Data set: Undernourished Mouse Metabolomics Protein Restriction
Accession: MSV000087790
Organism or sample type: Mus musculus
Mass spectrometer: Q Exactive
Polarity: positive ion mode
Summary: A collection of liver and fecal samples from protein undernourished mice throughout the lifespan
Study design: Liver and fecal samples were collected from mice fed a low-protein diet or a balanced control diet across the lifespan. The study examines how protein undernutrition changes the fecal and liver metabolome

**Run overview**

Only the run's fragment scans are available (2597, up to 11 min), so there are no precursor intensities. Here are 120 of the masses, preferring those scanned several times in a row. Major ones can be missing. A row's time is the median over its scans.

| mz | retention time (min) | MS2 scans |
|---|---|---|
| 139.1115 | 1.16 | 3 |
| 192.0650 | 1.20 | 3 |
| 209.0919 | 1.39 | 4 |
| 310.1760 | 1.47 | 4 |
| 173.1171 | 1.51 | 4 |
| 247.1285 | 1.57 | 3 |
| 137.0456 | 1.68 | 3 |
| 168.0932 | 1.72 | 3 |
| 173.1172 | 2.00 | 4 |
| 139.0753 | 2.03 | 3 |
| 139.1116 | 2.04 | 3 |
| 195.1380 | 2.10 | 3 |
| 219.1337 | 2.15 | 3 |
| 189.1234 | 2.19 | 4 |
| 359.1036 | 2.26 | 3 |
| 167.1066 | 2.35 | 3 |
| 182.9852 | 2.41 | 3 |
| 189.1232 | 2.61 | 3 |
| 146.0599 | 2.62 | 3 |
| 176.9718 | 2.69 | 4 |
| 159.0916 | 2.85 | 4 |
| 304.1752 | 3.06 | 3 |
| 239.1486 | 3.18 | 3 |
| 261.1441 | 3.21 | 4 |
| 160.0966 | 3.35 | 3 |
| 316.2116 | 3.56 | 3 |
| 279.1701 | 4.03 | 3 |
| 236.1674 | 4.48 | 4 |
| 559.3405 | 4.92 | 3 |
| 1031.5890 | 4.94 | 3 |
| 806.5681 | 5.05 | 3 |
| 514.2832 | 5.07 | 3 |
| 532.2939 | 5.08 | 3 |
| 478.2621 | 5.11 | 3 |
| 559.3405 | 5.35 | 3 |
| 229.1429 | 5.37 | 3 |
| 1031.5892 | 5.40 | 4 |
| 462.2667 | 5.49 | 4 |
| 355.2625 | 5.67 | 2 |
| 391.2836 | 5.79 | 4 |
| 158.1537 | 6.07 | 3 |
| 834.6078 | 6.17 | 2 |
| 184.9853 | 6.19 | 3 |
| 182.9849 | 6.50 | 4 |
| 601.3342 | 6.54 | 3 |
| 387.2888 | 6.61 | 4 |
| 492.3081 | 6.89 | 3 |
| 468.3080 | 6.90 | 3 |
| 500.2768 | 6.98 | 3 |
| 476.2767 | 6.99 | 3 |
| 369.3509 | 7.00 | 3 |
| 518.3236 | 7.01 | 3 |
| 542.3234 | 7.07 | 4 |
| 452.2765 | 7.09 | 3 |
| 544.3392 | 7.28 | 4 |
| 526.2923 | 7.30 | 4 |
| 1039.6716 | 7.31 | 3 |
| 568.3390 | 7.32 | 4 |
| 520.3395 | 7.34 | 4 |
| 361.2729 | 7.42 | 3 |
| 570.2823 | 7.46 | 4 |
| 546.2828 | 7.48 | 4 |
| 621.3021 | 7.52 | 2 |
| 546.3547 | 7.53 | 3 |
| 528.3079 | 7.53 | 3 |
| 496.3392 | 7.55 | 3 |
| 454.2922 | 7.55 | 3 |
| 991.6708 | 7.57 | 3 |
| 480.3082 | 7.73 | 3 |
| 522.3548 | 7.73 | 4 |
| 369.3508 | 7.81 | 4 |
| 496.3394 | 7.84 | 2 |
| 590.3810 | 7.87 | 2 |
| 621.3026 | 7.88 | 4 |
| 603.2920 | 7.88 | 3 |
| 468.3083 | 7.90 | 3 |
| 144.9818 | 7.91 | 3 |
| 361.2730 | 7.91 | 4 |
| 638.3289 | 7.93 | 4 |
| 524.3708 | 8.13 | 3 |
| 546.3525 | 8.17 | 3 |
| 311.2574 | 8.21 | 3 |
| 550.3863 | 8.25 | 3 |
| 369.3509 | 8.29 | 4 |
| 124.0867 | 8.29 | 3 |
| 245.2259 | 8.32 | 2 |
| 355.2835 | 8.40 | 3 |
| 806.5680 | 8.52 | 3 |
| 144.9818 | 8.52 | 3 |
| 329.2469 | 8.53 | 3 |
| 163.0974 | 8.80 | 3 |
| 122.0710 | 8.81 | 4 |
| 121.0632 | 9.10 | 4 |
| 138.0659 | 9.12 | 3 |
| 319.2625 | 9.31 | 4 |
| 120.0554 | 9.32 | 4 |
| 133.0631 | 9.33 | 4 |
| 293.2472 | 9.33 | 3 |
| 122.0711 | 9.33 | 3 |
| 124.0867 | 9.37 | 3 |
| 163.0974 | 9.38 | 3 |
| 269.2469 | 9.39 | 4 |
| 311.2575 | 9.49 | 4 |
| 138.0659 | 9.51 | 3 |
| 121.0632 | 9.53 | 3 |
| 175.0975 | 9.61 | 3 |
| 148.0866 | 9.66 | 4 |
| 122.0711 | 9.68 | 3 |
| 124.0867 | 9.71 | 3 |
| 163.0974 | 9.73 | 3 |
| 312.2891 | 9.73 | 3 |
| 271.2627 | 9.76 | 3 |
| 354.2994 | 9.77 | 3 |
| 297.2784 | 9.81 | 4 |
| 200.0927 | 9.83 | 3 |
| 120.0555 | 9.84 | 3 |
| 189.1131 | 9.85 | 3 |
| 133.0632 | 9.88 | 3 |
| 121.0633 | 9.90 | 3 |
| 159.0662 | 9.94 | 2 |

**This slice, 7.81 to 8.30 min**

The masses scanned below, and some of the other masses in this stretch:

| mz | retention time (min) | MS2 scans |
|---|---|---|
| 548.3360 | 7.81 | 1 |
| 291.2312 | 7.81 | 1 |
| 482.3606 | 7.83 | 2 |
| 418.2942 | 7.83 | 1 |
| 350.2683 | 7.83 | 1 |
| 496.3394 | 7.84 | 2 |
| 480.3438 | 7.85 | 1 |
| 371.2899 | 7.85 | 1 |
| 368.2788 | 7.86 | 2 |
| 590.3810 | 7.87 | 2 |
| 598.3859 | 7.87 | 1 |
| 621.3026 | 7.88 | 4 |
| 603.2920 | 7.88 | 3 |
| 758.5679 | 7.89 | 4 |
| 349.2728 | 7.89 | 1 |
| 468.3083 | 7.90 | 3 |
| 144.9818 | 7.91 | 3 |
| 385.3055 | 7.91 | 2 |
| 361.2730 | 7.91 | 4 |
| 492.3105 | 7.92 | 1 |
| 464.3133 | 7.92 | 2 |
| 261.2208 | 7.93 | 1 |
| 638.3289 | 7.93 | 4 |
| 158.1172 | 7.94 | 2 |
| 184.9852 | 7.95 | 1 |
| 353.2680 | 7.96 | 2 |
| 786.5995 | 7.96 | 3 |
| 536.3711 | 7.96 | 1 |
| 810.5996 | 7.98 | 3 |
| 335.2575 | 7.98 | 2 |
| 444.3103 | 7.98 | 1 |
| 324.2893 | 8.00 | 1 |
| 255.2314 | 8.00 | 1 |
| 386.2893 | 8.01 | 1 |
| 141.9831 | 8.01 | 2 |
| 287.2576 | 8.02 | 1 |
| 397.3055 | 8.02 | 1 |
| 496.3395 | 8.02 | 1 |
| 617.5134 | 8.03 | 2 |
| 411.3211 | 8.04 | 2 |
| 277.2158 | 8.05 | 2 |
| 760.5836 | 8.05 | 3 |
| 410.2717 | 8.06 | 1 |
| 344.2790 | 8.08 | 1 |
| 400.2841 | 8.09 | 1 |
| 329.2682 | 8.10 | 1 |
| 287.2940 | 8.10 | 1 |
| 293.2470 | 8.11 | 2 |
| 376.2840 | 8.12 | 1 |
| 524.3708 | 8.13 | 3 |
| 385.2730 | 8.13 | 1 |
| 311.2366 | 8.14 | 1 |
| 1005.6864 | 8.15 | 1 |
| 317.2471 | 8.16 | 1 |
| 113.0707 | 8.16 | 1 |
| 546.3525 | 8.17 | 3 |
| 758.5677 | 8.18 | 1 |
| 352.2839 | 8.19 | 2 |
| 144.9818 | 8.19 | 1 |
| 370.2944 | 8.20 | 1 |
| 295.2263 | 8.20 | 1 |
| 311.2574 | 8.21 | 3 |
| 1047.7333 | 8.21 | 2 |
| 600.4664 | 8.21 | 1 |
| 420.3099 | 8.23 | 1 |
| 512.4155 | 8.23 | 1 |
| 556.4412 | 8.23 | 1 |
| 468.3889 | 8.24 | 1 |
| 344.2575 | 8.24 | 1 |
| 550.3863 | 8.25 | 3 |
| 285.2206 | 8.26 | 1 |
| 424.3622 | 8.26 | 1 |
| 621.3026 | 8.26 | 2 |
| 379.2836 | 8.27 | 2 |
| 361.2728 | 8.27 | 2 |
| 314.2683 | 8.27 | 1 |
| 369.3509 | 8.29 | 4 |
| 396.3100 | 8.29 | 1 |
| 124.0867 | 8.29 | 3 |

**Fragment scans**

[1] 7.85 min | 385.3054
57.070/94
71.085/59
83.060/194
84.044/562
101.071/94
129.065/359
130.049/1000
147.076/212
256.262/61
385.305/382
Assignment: [M+H]+, C21H40N2O4, C(CCCCCC)CCCCCCCCC(=O)NC(CCC(N)=O)C(=O)O, Gln-C16:0 [level 2] Branching and double-bond position are not determined by this spectrum.
Peaks: 385.305: C21H41N2O4+ precursor; 256.262: C16H34NO+; 147.076: C5H11N2O3+; 130.049: C5H8NO3+; 129.065: C5H9N2O2+; 101.071: C4H9N2O+; 84.044: C4H6NO+; 83.060: C4H7N2+; 71.085: C5H11+; 57.070: C4H9+

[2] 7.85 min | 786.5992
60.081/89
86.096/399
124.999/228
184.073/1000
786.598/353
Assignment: [M+H]+ of PC 36:2, C44H84NO8P (rule-based lipid annotation).
Peaks: 786.598: C44H85NO8P+ precursor; 184.073: C5H15NO4P+; 124.999: C2H6O4P+; 86.096: C5H12N+; 60.081: C3H10N+

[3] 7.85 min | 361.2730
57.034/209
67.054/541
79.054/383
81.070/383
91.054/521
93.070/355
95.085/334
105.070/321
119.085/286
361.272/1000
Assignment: Ion formula C23H37O3+; adduct and structure open. (p = 1.00).
Peaks: 361.272: C23H37O3+ precursor; 119.085: C9H11+; 105.070: C8H9+; 95.085: C7H11+; 93.070: C7H9+; 91.054: C7H7+; 81.070: C6H9+; 79.054: C6H7+; 67.054: C5H7+; 57.034: C3H5O+

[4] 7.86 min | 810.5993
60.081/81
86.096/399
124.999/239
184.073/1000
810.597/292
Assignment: phosphatidylcholine; PC 38:4; C46H84NO8P; [M+H]+. Sum composition; the individual chains are not resolved.
Peaks: 810.597: C46H85NO8P+ precursor; 184.073: C5H15NO4P+; 124.999: C2H6O4P+; 86.096: C5H12N+; 60.081: C3H10N+

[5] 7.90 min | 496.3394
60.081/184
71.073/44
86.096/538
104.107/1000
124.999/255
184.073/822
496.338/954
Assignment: LPC 16:0, C24H50NO7P, [M+H]+; lysophosphatidylcholine by its class-specific fragments. The spectrum gives chain length, not branching or attachment site.
Peaks: 496.338: C24H51NO7P+ precursor; 184.073: C5H15NO4P+; 124.999: C2H6O4P+; 104.107: C5H14NO+; 86.096: C5H12N+; 60.081: C3H10N+

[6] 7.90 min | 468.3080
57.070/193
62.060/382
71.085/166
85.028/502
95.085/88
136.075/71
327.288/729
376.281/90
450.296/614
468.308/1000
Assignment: Fragments are those of a lysophosphatidylethanolamine. Mass fits LPE 17:0, C22H46NO7P, as [M+H]+.
Peaks: 468.308: C22H47NO7P+ precursor; 450.296: C22H45NO6P+ loss of H2O; 327.288: C20H39O3+; 136.075: C8H10NO+; 95.085: C7H11+; 85.028: C4H5O2+; 71.085: C5H11+; 62.060: C2H8NO+; 57.070: C4H9+

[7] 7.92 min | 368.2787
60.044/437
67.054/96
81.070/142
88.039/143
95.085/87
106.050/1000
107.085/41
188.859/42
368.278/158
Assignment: Elutes with scan 1, and the two masses fit one molecule, C21H40N2O4, as [M+H]+ there and [M+H-NH3]+ here. That would make the ion C21H38NO4+.
Peaks: 368.278: C21H38NO4+ precursor; 107.085: C8H11+; 106.050: C3H8NO3+; 95.085: C7H11+; 88.039: C3H6NO2+; 81.070: C6H9+; 67.054: C5H7+; 60.044: C2H6NO+

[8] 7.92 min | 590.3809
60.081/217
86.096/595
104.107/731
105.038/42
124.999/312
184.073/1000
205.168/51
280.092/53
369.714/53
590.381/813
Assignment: C30H57NO8P+; most likely C30H56NO8P as [M+H]+. No structure assigned. (p = 0.97).
Peaks: 590.381: C30H57NO8P+ precursor; 184.073: C5H15NO4P+; 124.999: C2H6O4P+; 104.107: C5H14NO+; 86.096: C5H12N+; 60.081: C3H10N+
Chance of each structure for C30H56NO8P [M+H]+: CCCCCc1oc(CCCCCCCCCCC(=O)OCC(O)COP(=O)([O-])OCC[N+](C)(C)C)c(C)c1C (in silico) (14%); CCCCCc1oc(CCCCCCCCCCC(=O)OC(CO)COP(=O)([O-])OCC[N+](C)(C)C)c(C)c1C (in silico) (6%); something else (80%)

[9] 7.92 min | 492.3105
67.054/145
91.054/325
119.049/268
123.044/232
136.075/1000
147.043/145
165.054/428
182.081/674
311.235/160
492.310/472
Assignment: FA 22:6 amide of tyrosine, C31H41NO4, [M+H]+ (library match).
Peaks: 492.310: C31H42NO4+ precursor; 182.081: C9H12NO3+; 165.054: C9H9O3+; 147.043: C9H7O2+; 136.075: C8H10NO+; 123.044: C7H7O2+; 119.049: C8H7O+; 91.054: C7H7+; 67.054: C5H7+

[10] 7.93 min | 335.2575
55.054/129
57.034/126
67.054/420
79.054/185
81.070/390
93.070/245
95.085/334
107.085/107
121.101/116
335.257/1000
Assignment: Ion formula C21H35O3+; adduct and structure open. (p = 1.00).
Peaks: 335.257: C21H35O3+ precursor; 121.101: C9H13+; 107.085: C8H11+; 95.085: C7H11+; 93.070: C7H9+; 81.070: C6H9+; 79.054: C6H7+; 67.054: C5H7+; 57.034: C3H5O+; 55.054: C4H7+

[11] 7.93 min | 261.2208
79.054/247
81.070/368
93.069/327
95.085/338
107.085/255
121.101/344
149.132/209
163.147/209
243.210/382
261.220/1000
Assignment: Ion formula C18H29O+; adduct and structure open. (p = 1.00). Class: Fatty Acyls.
Peaks: 261.220: C18H29O+ precursor; 243.210: C18H27+ loss of H2O; 163.147: C12H19+ loss of C6H10O; 149.132: C11H17+; 121.101: C9H13+; 107.085: C8H11+; 95.085: C7H11+; 93.069: C7H9+; 81.070: C6H9+; 79.054: C6H7+

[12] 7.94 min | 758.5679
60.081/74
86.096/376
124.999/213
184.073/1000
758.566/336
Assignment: Lipid: PC 34:2 (C42H80NO8P, [M+H]+).
Peaks: 758.566: C42H81NO8P+ precursor; 184.073: C5H15NO4P+; 124.999: C2H6O4P+; 86.096: C5H12N+; 60.081: C3H10N+

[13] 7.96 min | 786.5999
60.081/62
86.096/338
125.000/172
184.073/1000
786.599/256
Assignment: Fragments are those of a phosphatidylcholine. Mass fits PC 36:2, C44H84NO8P, as [M+H]+. Sum composition; the individual chains are not resolved.
Peaks: 786.599: C44H85NO8P+ precursor; 184.073: C5H15NO4P+; 125.000: C2H6O4P+; 86.096: C5H12N+; 60.081: C3H10N+

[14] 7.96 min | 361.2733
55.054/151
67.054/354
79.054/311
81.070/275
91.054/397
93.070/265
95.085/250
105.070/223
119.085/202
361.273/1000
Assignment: Ion formula C23H37O3+; adduct and structure open. (p = 1.00).
Peaks: 361.273: C23H37O3+ precursor; 119.085: C9H11+; 105.070: C8H9+; 95.085: C7H11+; 93.070: C7H9+; 91.054: C7H7+; 81.070: C6H9+; 79.054: C6H7+; 67.054: C5H7+; 55.054: C4H7+

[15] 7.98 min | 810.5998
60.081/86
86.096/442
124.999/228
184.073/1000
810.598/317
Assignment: Fragments are those of a phosphatidylcholine. Mass fits PC 38:4, C46H84NO8P, as [M+H]+.
Peaks: 810.598: C46H85NO8P+ precursor; 184.073: C5H15NO4P+; 124.999: C2H6O4P+; 86.096: C5H12N+; 60.081: C3H10N+

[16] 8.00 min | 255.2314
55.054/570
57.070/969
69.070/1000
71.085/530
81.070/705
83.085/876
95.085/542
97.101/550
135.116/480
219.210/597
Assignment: Ion formula C16H31O2+; adduct and structure open. (p = 1.00).
Peaks: 219.210: C16H27+ loss of 2 H2O; 135.116: C10H15+; 97.101: C7H13+; 95.085: C7H11+; 83.085: C6H11+; 81.070: C6H9+; 71.085: C5H11+; 69.070: C5H9+; 57.070: C4H9+; 55.054: C4H7+

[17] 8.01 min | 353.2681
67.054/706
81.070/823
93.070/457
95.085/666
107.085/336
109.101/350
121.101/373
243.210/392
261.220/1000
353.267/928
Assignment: [M+H]+ of MG 18:3, C21H36O4. (p = 0.93).
Peaks: 353.267: C21H37O4+ precursor; 261.220: C18H29O+ loss of C3H8O3; 243.210: C18H27+; 121.101: C9H13+; 109.101: C8H13+; 107.085: C8H11+; 95.085: C7H11+; 93.070: C7H9+; 81.070: C6H9+; 67.054: C5H7+

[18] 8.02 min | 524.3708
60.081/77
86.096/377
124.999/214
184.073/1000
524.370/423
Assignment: Level 3: LPC 18:0 | C26H54NO7P | [M+H]+.
Peaks: 524.370: C26H55NO7P+ precursor; 184.073: C5H15NO4P+; 124.999: C2H6O4P+; 86.096: C5H12N+; 60.081: C3H10N+

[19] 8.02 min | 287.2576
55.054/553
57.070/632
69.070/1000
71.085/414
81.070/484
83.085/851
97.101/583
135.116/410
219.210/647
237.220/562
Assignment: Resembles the [M+H]+ spectrum of 16-hydroxypalmitic acid (O=C(O)CCCCCCCCCCCCCCCO, m/z 273.2424); the precursor differs by +CH2. That gives C17H34O3 ([M+H]+). Most simply one more CH2 (methylated form or homolog), position undetermined.
Peaks: 237.220: C16H29O+; 219.210: C16H27+; 135.116: C10H15+; 97.101: C7H13+; 83.085: C6H11+; 81.070: C6H9+; 71.085: C5H11+; 69.070: C5H9+; 57.070: C4H9+; 55.054: C4H7+

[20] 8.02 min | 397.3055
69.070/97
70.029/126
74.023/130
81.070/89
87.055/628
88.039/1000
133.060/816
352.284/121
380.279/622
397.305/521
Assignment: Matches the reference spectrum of FA 18:1 amide of asparagine: C22H40N2O4, ion [M+H]+.
Peaks: 397.305: C22H41N2O4+ precursor; 133.060: C4H9N2O3+; 88.039: C3H6NO2+; 87.055: C3H7N2O+; 81.070: C6H9+; 74.023: C2H4NO2+; 70.029: C3H4NO+; 69.070: C5H9+

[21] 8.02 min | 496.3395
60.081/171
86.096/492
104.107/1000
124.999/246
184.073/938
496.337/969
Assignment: Level 3: LPC 16:0 | C24H50NO7P | [M+H]+.
Peaks: 496.337: C24H51NO7P+ precursor; 184.073: C5H15NO4P+; 124.999: C2H6O4P+; 104.107: C5H14NO+; 86.096: C5H12N+; 60.081: C3H10N+

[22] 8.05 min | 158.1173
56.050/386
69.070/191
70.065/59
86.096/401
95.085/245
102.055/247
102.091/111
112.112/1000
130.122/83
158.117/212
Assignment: C8H16NO2+; most likely C8H15NO2 as [M+H]+. No structure assigned. (p = 0.86).
Peaks: 158.117: C8H16NO2+ precursor; 130.122: C7H16NO+ loss of CO; 112.112: C7H14N+ loss of CH2O2; 102.091: C5H12NO+ loss of C3H4O; 102.055: C4H8NO2+ loss of C4H8; 95.085: C7H11+ loss of CH5NO2; 86.096: C5H12N+ loss of C3H4O2; 70.065: C4H8N+ loss of C4H8O2; 69.070: C5H9+ loss of C3H7NO2; 56.050: C3H6N+
Chance of each structure for C8H15NO2 [M+H]+: 2-(ethenylamino)-4-methylpentanoic acid, C=CNC(CC(C)C)C(=O)O (13%); 2-methyl-4-(2-methylpropyl)-1,3-oxazolidin-5-one, CC(C)CC1NC(C)OC1=O (4%); something else (83%)

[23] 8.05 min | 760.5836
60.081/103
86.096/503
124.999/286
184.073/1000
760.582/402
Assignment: Lipid: PC 34:1 (C42H82NO8P, [M+H]+).
Peaks: 760.582: C42H83NO8P+ precursor; 184.073: C5H15NO4P+; 124.999: C2H6O4P+; 86.096: C5H12N+; 60.081: C3H10N+

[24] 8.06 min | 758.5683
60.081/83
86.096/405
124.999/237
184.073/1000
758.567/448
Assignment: PC 34:2, C42H80NO8P, [M+H]+; phosphatidylcholine by its class-specific fragments.
Peaks: 758.567: C42H81NO8P+ precursor; 184.073: C5H15NO4P+; 124.999: C2H6O4P+; 86.096: C5H12N+; 60.081: C3H10N+

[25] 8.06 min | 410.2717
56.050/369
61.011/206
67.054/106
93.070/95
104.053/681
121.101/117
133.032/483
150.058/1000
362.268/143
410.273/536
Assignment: C23H40NO3S+; most likely C23H39NO3S as [M+H]+. No structure assigned. (p = 0.98).
Peaks: 410.273: C23H40NO3S+ precursor; 362.268: C22H36NO3+ loss of CH4S; 150.058: C5H12NO2S+; 133.032: C5H9O2S+; 121.101: C9H13+; 104.053: C4H10NS+; 93.070: C7H9+; 67.054: C5H7+; 61.011: C2H5S+; 56.050: C3H6N+

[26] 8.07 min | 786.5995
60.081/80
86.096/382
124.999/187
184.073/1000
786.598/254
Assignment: Lipid: PC 36:2 (C44H84NO8P, [M+H]+).
Peaks: 786.598: C44H85NO8P+ precursor; 184.073: C5H15NO4P+; 124.999: C2H6O4P+; 86.096: C5H12N+; 60.081: C3H10N+

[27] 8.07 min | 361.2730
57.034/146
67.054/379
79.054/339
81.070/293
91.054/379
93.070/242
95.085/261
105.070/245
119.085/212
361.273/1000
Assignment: Ion formula C23H37O3+; adduct and structure open. (p = 1.00).
Peaks: 361.273: C23H37O3+ precursor; 119.085: C9H11+; 105.070: C8H9+; 95.085: C7H11+; 93.070: C7H9+; 91.054: C7H7+; 81.070: C6H9+; 79.054: C6H7+; 67.054: C5H7+; 57.034: C3H5O+

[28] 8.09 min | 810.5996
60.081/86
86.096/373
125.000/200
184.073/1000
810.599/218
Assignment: Level 3: PC 38:4 | C46H84NO8P | [M+H]+.
Peaks: 810.599: C46H85NO8P+ precursor; 184.073: C5H15NO4P+; 125.000: C2H6O4P+; 86.096: C5H12N+; 60.081: C3H10N+

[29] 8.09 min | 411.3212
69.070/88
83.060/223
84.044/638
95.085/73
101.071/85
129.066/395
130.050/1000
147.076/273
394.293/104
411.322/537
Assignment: C23H43N2O4+; most likely C23H42N2O4 as [M+H]+. No structure assigned. (p = 0.99).
Peaks: 411.322: C23H43N2O4+ precursor; 394.293: C23H40NO4+ loss of NH3; 147.076: C5H11N2O3+; 130.050: C5H8NO3+; 129.066: C5H9N2O2+; 101.071: C4H9N2O+; 95.085: C7H11+; 84.044: C4H6NO+; 83.060: C4H7N2+; 69.070: C5H9+

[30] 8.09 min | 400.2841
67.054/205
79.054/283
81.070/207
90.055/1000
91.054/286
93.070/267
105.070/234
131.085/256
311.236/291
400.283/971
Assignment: Ion formula C25H38NO3+; adduct and structure open. (p = 1.00).
Peaks: 400.283: C25H38NO3+ precursor; 311.236: C22H31O+ loss of C3H7NO2; 131.085: C10H11+; 105.070: C8H9+; 93.070: C7H9+; 91.054: C7H7+; 90.055: C3H8NO2+; 81.070: C6H9+; 79.054: C6H7+; 67.054: C5H7+

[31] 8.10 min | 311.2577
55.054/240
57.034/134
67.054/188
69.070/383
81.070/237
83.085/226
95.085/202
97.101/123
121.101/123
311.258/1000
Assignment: Ion formula C19H35O3+; adduct and structure open. (p = 1.00).
Peaks: 311.258: C19H35O3+ precursor; 121.101: C9H13+; 97.101: C7H13+; 95.085: C7H11+; 83.085: C6H11+; 81.070: C6H9+; 69.070: C5H9+; 67.054: C5H7+; 57.034: C3H5O+; 55.054: C4H7+

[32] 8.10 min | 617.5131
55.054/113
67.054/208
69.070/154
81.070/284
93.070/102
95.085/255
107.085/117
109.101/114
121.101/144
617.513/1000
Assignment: C39H69O5+; most likely C39H68O5 as [M+H]+. No structure assigned. (p = 0.78).
Peaks: 617.513: C39H69O5+ precursor; 121.101: C9H13+; 109.101: C8H13+; 107.085: C8H11+; 95.085: C7H11+; 93.070: C7H9+; 81.070: C6H9+; 69.070: C5H9+; 67.054: C5H7+; 55.054: C4H7+

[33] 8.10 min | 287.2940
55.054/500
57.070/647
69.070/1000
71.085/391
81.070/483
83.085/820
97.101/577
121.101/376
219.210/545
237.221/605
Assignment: C18H39O2+; most likely C18H38O2 as [M+H]+. No structure assigned. (p = 0.94).
Peaks: 97.101: C7H13+; 83.085: C6H11+; 81.070: C6H9+; 71.085: C5H11+; 69.070: C5H9+; 57.070: C4H9+; 55.054: C4H7+

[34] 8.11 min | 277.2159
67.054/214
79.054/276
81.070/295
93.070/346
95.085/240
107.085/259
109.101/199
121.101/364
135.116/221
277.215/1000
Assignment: Ion formula C18H29O2+; adduct and structure open. (p = 1.00).
Peaks: 277.215: C18H29O2+ precursor; 135.116: C10H15+; 121.101: C9H13+; 109.101: C8H13+; 107.085: C8H11+; 95.085: C7H11+; 93.070: C7H9+; 81.070: C6H9+; 79.054: C6H7+; 67.054: C5H7+

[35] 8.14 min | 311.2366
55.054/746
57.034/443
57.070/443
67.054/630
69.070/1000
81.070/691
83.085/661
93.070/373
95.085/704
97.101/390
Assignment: Ion formula probably C22H31O+. (p = 0.75).
Peaks: 97.101: C7H13+; 95.085: C7H11+; 93.070: C7H9+; 83.085: C6H11+; 81.070: C6H9+; 69.070: C5H9+; 67.054: C5H7+; 57.070: C4H9+; 57.034: C3H5O+; 55.054: C4H7+

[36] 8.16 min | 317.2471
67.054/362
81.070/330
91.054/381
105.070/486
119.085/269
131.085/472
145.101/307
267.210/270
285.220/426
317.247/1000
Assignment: Ion formula C21H33O2+; adduct and structure open. (p = 1.00).
Peaks: 317.247: C21H33O2+ precursor; 285.220: C20H29O+ loss of CH4O; 267.210: C20H27+; 145.101: C11H13+; 131.085: C10H11+; 119.085: C9H11+; 105.070: C8H9+; 91.054: C7H7+; 81.070: C6H9+; 67.054: C5H7+

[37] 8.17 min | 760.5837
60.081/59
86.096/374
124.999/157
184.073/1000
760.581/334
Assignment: Level 3: PC 34:1 | C42H82NO8P | [M+H]+. Only the total of carbons and double bonds is known.
Peaks: 760.581: C42H83NO8P+ precursor; 184.073: C5H15NO4P+; 124.999: C2H6O4P+; 86.096: C5H12N+; 60.081: C3H10N+

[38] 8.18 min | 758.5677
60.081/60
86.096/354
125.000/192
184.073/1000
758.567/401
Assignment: Fragments are those of a phosphatidylcholine. Mass fits PC 34:2, C42H80NO8P, as [M+H]+.
Peaks: 758.567: C42H81NO8P+ precursor; 184.073: C5H15NO4P+; 125.000: C2H6O4P+; 86.096: C5H12N+; 60.081: C3H10N+

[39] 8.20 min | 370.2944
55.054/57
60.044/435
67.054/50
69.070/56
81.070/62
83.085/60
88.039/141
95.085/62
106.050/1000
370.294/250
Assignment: Ion formula C21H40NO4+; adduct and structure open. (p = 1.00).
Peaks: 370.294: C21H40NO4+ precursor; 106.050: C3H8NO3+; 95.085: C7H11+; 88.039: C3H6NO2+; 83.085: C6H11+; 81.070: C6H9+; 69.070: C5H9+; 67.054: C5H7+; 60.044: C2H6NO+; 55.054: C4H7+

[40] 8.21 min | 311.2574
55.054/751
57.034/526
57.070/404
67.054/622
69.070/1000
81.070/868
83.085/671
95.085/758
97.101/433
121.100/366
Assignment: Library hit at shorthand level: MG 16:1 | C19H36O4 | [M+H-H2O]+. The chain is known only by its carbons and double bonds.
Peaks: 121.100: C9H13+; 97.101: C7H13+; 95.085: C7H11+; 83.085: C6H11+; 81.070: C6H9+; 69.070: C5H9+; 67.054: C5H7+; 57.070: C4H9+; 57.034: C3H5O+; 55.054: C4H7+

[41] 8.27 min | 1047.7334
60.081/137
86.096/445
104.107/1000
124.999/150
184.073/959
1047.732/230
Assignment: This mass peaks at the same time as that of scan 18, and the two masses fit one molecule, C26H54NO7P, as [M+H]+ there and [2M+H]+ here. The ion is then C52H109N2O14P2+.
Peaks: 1047.732: C52H109N2O14P2+ precursor; 184.073: C5H15NO4P+; 124.999: C2H6O4P+; 104.107: C5H14NO+; 86.096: C5H12N+; 60.081: C3H10N+

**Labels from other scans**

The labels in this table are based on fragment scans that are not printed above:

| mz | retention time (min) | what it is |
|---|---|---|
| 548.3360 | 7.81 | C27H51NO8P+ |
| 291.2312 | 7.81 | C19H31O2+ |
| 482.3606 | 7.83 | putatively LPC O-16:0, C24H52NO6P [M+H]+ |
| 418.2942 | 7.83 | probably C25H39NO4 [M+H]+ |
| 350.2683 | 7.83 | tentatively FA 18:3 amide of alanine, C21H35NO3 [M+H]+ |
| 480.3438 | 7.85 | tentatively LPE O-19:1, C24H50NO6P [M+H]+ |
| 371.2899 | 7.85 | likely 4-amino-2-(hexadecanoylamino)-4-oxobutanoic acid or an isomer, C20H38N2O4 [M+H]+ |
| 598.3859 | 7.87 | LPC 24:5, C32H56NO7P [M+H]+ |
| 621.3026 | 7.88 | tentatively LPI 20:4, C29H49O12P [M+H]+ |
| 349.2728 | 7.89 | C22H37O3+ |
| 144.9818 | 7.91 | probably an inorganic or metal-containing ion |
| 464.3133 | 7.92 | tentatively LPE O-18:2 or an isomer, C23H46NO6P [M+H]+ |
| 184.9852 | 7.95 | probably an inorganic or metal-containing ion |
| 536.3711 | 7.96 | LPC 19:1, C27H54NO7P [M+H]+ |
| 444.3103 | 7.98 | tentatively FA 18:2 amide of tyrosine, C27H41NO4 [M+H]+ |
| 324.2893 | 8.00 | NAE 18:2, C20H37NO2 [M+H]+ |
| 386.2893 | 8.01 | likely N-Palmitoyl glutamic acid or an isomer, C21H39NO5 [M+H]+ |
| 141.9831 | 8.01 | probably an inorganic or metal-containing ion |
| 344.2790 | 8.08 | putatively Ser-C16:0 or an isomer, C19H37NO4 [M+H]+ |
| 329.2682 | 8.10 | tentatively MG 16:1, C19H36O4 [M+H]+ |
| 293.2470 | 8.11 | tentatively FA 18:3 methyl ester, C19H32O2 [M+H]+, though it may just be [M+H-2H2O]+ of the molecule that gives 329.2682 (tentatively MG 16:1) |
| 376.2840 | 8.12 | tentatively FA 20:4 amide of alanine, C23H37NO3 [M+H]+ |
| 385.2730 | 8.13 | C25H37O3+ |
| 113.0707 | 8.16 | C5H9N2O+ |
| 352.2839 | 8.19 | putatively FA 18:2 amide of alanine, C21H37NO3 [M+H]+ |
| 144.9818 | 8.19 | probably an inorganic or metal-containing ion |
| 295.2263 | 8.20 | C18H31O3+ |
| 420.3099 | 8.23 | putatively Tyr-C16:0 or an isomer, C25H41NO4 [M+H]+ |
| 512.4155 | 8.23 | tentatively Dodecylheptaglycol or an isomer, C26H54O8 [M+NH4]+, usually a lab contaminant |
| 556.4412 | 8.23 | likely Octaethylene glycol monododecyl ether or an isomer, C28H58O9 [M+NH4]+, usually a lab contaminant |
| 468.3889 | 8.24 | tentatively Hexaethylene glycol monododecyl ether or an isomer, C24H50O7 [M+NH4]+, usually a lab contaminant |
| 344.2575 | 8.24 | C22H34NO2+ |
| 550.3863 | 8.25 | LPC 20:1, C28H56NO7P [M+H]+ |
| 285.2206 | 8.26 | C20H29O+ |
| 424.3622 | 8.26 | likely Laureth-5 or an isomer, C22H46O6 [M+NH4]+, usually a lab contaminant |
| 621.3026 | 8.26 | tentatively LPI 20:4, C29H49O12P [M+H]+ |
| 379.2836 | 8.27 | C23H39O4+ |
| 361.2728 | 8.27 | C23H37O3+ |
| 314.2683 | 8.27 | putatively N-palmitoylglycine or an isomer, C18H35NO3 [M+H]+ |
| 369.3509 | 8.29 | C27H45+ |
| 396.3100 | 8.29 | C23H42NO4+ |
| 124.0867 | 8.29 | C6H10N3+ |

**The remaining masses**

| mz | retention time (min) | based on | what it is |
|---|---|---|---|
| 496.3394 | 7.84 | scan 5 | LPC 16:0, C24H50NO7P [M+H]+ |
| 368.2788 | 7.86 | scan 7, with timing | probably [M+H-NH3]+ of the molecule that gives 385.3055 (putatively Gln-C16:0 or an isomer) |
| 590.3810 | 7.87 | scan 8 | probably C30H56NO8P [M+H]+ |
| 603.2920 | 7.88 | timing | probably [M+H-H2O]+ of the molecule that gives 621.3026 (tentatively LPI 20:4) |
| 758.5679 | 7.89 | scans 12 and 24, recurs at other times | PC 34:2, C42H80NO8P [M+H]+ (perhaps background, or a peak's tail) |
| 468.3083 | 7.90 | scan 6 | LPE 17:0, C22H46NO7P [M+H]+ |
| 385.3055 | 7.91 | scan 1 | putatively Gln-C16:0 or an isomer, C21H40N2O4 [M+H]+ |
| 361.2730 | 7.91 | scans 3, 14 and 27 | C23H37O3+ |
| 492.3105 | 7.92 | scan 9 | putatively FA 22:6 amide of tyrosine, C31H41NO4 [M+H]+ |
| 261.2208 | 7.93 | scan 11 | C18H29O+ |
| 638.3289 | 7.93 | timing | probably [M+NH4]+ of the molecule that gives 621.3026 (tentatively LPI 20:4) |
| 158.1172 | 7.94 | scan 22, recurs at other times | probably C8H15NO2 [M+H]+ (perhaps background, or a peak's tail) |
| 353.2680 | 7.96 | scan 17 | MG 18:3, C21H36O4 [M+H]+ |
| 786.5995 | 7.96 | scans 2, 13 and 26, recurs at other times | PC 36:2, C44H84NO8P [M+H]+ (perhaps background, or a peak's tail) |
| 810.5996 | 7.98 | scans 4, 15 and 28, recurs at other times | PC 38:4, C46H84NO8P [M+H]+ (perhaps background, or a peak's tail) |
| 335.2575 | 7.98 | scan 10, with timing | probably [M+H-H2O]+ of the molecule that gives 353.2680 (MG 18:3) |
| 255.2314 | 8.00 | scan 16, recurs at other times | C16H31O2+ (perhaps background, or a peak's tail) |
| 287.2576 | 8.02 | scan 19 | probably C17H34O3 [M+H]+ |
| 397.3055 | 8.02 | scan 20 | putatively FA 18:1 amide of asparagine, C22H40N2O4 [M+H]+ |
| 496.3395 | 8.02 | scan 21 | LPC 16:0, C24H50NO7P [M+H]+ |
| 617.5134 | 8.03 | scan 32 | probably C39H68O5 [M+H]+ |
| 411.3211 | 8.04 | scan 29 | probably C23H42N2O4 [M+H]+ |
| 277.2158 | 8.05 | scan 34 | C18H29O2+ |
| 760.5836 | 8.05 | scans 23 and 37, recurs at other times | PC 34:1, C42H82NO8P [M+H]+ (perhaps background, or a peak's tail) |
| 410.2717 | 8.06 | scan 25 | probably C23H39NO3S [M+H]+ |
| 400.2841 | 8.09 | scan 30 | C25H38NO3+ |
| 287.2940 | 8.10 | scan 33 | probably C18H38O2 [M+H]+ |
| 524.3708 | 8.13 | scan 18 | LPC 18:0, C26H54NO7P [M+H]+ |
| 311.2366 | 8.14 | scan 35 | tentatively C22H31O+ |
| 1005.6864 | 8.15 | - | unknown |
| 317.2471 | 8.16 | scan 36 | C21H33O2+ |
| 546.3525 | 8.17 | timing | probably [M+Na]+ of the molecule that gives 524.3708 (LPC 18:0) |
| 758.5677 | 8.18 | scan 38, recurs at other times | PC 34:2, C42H80NO8P [M+H]+ (perhaps background, or a peak's tail) |
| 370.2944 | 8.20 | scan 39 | C21H40NO4+ |
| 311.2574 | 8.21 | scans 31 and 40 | putatively MG 16:1, C19H36O4 [M+H-H2O]+ |
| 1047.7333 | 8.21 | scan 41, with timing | probably [2M+H]+ of the molecule that gives 524.3708 (LPC 18:0) |
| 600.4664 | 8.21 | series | probably a PEG-type polymer or detergent, one of a series 44.026 Da apart in neutral mass |

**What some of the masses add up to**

- At 7.88 min, 3 masses probably come from one molecule, tentatively LPI 20:4 (C29H49O12P): 621.3026 [M+H]+, 638.3289 [M+NH4]+ and 603.2920 [M+H-H2O]+.
- At 7.91 min, 2 masses probably come from one molecule, putatively Gln-C16:0 or an isomer (C21H40N2O4): 385.3055 [M+H]+ and 368.2788 [M+H-NH3]+.
- At 7.96 min, 2 masses probably come from one molecule, MG 18:3 (C21H36O4): 353.2680 [M+H]+ and 335.2575 [M+H-H2O]+.
- At 8.13 min, 3 masses probably come from one molecule, LPC 18:0 (C26H54NO7P): 524.3708 [M+H]+, 546.3525 [M+Na]+ and 1047.7333 [2M+H]+.